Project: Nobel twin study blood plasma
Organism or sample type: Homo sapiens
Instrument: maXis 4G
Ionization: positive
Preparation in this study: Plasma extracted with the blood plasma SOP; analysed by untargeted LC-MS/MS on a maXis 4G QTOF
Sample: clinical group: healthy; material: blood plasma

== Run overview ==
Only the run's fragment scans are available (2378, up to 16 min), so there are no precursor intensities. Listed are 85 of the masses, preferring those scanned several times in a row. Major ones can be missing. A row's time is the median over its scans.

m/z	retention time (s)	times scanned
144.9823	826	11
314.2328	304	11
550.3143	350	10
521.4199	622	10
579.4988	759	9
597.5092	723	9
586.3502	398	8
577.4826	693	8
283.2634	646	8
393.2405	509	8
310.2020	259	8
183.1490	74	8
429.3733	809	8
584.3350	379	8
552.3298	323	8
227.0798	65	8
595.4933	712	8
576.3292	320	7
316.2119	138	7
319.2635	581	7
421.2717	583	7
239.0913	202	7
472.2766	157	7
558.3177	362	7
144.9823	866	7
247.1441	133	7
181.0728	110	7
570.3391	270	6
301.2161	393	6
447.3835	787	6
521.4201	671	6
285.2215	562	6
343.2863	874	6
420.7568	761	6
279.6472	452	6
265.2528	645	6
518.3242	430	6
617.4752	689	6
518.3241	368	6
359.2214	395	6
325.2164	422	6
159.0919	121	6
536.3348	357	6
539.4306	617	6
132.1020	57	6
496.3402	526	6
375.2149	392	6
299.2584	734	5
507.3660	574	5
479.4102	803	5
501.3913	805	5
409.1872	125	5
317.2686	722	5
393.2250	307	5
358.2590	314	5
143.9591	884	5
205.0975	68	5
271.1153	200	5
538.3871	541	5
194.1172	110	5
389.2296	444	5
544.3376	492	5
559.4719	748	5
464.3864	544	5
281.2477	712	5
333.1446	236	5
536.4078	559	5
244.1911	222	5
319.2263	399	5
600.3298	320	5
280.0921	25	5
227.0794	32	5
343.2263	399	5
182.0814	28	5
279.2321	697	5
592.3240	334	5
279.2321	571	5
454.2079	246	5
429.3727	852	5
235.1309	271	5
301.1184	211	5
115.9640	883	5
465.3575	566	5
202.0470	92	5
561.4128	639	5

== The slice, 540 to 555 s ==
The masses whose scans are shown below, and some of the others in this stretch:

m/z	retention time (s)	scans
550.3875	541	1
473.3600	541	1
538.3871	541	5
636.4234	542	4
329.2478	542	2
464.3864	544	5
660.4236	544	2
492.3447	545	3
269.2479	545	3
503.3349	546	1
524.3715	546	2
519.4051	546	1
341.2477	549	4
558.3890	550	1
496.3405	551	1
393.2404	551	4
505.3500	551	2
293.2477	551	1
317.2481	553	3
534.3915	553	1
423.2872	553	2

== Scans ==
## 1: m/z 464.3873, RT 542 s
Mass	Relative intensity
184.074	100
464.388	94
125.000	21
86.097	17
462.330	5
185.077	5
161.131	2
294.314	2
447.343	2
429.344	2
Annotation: Tentative composition C25H55NO4P+. A better scan would help confirm this. (p = 0.76).
Peak formulas, by exact mass: 86.097: C5H12N+ | 125.000: C2H6O4P+ | 184.074: C5H15NO4P+ | 464.388: C25H55NO4P+ precursor

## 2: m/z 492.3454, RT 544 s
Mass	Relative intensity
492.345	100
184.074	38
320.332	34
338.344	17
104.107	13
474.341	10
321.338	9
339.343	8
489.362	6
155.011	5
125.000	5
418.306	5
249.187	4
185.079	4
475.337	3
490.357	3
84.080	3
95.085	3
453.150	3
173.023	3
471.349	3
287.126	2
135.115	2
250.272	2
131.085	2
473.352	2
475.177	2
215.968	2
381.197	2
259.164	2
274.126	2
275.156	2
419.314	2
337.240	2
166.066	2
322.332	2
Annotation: Tentative composition C25H51NO6P+. (p = 0.80).
Peak formulas, by exact mass: 95.085: C7H11+ | 104.107: C5H14NO+ | 125.000: C2H6O4P+ | 131.085: C10H11+ | 155.011: C3H8O5P+ | 166.066: C12H8N+ | 184.074: C5H15NO4P+ | 320.332: C22H42N+ | 492.345: C25H51NO6P+ precursor

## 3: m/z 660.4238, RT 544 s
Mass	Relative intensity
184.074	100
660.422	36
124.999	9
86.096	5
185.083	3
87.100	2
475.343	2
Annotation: Tentative composition C34H63NO9P+. A better scan would help confirm this. (p = 0.75).
Peak formulas, by exact mass: 86.096: C5H12N+ | 124.999: C2H6O4P+ | 184.074: C5H15NO4P+ | 660.422: C34H63NO9P+ precursor

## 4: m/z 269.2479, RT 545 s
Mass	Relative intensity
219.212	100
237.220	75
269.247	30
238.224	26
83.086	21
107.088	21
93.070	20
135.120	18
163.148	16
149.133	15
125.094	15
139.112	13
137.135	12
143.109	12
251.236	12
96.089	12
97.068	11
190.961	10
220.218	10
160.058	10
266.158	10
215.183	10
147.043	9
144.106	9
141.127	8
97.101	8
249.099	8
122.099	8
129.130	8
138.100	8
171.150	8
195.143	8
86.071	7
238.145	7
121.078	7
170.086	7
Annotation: The ion is C17H33O2+.

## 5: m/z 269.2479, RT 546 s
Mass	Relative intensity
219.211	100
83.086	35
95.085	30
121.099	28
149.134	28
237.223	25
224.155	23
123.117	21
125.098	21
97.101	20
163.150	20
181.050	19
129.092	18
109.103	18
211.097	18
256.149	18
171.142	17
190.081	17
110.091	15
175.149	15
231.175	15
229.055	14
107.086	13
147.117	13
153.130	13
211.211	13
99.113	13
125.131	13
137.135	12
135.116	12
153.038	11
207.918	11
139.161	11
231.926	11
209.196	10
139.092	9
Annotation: The ion is C17H33O2+. Some main peaks are unassigned, so the spectrum may be mixed.

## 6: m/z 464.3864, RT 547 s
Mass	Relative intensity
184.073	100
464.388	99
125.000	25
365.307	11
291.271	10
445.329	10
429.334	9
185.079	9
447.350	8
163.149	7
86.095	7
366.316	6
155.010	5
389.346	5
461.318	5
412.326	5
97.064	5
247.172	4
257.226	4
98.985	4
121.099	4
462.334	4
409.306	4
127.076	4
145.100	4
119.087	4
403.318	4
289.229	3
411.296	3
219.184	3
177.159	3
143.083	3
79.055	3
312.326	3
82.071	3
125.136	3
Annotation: Tentative composition C25H55NO4P+. (p = 0.78).
Peak formulas, by exact mass: 97.064: C6H9O+ | 98.985: H4O4P+ | 125.000: C2H6O4P+ | 163.149: C12H19+ | 184.073: C5H15NO4P+ | 464.388: C25H55NO4P+ precursor

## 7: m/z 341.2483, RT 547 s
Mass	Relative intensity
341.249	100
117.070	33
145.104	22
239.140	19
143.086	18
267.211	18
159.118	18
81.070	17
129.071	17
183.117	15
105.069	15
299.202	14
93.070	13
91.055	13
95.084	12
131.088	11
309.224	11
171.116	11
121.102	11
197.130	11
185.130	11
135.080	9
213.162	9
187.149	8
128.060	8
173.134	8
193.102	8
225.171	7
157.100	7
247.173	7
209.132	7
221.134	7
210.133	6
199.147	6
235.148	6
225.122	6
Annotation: Tentative composition C23H33O2+.

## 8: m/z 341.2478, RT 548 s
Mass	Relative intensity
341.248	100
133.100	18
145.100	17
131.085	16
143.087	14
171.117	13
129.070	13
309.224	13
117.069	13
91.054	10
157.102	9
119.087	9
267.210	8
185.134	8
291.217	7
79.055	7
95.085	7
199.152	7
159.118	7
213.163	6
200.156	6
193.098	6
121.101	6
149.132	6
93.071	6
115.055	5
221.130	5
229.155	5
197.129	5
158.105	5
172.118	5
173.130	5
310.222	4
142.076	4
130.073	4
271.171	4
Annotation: The ion is C23H33O2+.

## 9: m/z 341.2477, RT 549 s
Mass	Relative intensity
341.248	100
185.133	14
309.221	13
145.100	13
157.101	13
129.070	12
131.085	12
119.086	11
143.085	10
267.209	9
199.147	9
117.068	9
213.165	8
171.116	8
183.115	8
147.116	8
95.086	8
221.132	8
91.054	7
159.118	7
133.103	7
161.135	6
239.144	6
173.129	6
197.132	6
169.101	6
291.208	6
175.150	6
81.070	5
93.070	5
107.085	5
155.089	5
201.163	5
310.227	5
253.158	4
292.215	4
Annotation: The ion is C23H33O2+. A better scan would help confirm this. (p = 0.93).
Peak formulas, by exact mass: 81.070: C6H9+ | 91.054: C7H7+ | 93.070: C7H9+ | 95.086: C7H11+ | 107.085: C8H11+ | 119.086: C9H11+ | 129.070: C10H9+ | 131.085: C10H11+ | 143.085: C11H11+ | 145.100: C11H13+ | 147.116: C11H15+ | 157.101: C12H13+ | 169.101: C13H13+ | 171.116: C13H15+ | 185.133: C14H17+ | 197.132: C15H17+ | 201.163: C15H21+ | 239.144: C17H19O+ | 253.158: C18H21O+ loss of C5H12O | 309.221: C22H29O+ loss of CH4O | 341.248: C23H33O2+ precursor

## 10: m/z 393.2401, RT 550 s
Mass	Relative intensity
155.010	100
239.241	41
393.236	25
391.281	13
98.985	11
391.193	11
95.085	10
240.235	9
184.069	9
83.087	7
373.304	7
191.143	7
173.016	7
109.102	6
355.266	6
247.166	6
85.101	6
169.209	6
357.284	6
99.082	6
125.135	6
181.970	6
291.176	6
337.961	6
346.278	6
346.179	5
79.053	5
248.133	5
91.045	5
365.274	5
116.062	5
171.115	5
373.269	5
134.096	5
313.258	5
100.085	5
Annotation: Tentative composition C19H38O6P+. (p = 0.84).
Peak formulas, by exact mass: 79.053: C6H7+ | 85.101: C6H13+ | 95.085: C7H11+ | 98.985: H4O4P+ | 109.102: C8H13+ | 155.010: C3H8O5P+ | 191.143: C13H19O+ | 393.236: C19H38O6P+ precursor

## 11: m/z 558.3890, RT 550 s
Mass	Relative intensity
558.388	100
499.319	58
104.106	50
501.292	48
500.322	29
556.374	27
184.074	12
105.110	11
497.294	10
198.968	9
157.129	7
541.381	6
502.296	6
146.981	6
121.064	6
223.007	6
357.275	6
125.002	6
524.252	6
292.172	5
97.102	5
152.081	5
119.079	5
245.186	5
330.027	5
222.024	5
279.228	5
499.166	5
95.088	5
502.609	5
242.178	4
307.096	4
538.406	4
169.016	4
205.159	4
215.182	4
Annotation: The ion is C28H58NNaO6P+.

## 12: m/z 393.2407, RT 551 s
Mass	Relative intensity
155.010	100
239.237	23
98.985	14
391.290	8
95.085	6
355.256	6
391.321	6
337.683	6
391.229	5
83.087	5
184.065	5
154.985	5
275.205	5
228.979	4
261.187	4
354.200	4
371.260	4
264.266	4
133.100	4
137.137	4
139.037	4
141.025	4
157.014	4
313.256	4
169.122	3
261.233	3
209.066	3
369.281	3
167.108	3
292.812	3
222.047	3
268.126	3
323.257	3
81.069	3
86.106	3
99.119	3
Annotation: Tentative composition C19H38O6P+. (p = 0.53).
Peak formulas, by exact mass: 95.085: C7H11+ | 98.985: H4O4P+ | 155.010: C3H8O5P+ | 239.237: C16H31O+

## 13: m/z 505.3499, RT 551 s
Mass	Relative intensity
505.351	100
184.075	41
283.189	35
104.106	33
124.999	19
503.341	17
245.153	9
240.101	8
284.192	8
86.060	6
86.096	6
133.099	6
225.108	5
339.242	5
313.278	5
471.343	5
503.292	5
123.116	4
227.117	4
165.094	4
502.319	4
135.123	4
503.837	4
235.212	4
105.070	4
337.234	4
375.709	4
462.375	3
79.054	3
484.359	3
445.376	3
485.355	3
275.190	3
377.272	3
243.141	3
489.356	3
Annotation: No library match. Formula: undetermined. By mass alone: 105.070 C8H9+, 86.096 C5H12N+, 86.060 C4H8NO+.

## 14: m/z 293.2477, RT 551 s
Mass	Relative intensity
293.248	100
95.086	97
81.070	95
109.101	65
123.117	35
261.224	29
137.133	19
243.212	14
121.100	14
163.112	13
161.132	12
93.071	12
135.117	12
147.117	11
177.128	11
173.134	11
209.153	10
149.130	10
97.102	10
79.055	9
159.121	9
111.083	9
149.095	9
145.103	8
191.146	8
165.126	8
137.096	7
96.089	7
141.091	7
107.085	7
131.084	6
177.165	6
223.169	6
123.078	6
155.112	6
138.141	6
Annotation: A weak lead: FA 18:3 methyl ester, C19H32O2, [M+H]+. (p = 0.52).
Peak formulas, by exact mass: 79.055: C6H7+ | 81.070: C6H9+ | 93.071: C7H9+ | 95.086: C7H11+ | 107.085: C8H11+ | 109.101: C8H13+ | 123.117: C9H15+ | 135.117: C10H15+ | 137.096: C9H13O+ | 137.133: C10H17+ | 141.091: C8H13O2+ | 147.117: C11H15+ | 149.095: C10H13O+ | 161.132: C12H17+ | 163.112: C11H15O+ | 177.128: C12H17O+ | 177.165: C13H21+ | 209.153: C13H21O2+ loss of C6H12 | 223.169: C14H23O2+ loss of C5H10 | 293.248: C19H33O2+ precursor

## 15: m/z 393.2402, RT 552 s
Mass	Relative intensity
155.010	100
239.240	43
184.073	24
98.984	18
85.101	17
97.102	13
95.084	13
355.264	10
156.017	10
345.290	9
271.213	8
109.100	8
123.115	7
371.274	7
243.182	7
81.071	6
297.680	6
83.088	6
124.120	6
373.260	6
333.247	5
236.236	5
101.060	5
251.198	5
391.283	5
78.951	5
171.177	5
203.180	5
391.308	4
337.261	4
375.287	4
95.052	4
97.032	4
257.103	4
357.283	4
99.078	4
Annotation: Tentative composition C19H38O6P+. (p = 0.84).
Peak formulas, by exact mass: 81.071: C6H9+ | 85.101: C6H13+ | 97.102: C7H13+ | 98.984: H4O4P+ | 101.060: C5H9O2+ | 155.010: C3H8O5P+ | 203.180: C15H23+

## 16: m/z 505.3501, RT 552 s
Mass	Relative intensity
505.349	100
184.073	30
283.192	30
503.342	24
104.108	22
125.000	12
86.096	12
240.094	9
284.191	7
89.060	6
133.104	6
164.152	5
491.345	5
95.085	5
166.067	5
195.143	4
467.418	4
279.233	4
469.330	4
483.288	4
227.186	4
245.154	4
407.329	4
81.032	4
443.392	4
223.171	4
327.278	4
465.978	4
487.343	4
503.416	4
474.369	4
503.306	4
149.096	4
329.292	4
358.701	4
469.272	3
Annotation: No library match. Formula: undetermined. Losses from the precursor: 2 H2O to 469.330. By mass alone: 149.096 C10H13O+, 95.085 C7H11+, 86.096 C5H12N+.

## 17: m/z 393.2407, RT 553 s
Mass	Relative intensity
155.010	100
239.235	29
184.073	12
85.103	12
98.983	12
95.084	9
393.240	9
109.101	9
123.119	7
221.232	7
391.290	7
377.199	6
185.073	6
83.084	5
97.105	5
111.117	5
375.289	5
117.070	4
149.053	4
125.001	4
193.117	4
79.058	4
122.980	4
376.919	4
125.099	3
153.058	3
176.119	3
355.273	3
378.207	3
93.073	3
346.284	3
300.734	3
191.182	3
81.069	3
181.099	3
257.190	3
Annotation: Tentative composition C19H38O6P+. A better scan would help confirm this. (p = 0.83).
Peak formulas, by exact mass: 109.101: C8H13+ | 111.117: C8H15+ | 117.070: C9H9+ | 155.010: C3H8O5P+ | 393.240: C19H38O6P+ precursor

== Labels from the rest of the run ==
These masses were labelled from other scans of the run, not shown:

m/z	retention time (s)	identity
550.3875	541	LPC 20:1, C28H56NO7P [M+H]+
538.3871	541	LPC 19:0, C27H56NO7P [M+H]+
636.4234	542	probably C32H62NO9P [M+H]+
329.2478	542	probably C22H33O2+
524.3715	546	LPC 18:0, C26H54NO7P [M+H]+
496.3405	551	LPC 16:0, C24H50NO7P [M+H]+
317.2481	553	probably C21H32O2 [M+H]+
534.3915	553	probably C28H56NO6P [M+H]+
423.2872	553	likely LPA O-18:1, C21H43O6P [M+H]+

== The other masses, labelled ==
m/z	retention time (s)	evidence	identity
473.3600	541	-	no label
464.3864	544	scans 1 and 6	tentatively C25H55NO4P+
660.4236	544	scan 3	tentatively C34H63NO9P+
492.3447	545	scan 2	tentatively C25H51NO6P+
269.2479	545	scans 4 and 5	probably C17H33O2+
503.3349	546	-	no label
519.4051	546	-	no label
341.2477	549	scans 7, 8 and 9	tentatively C23H33O2+
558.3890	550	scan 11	probably C28H58NNaO6P+
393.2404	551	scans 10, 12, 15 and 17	tentatively C19H38O6P+
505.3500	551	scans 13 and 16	no label
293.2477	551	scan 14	tentatively FA 18:3 methyl ester, C19H32O2 [M+H]+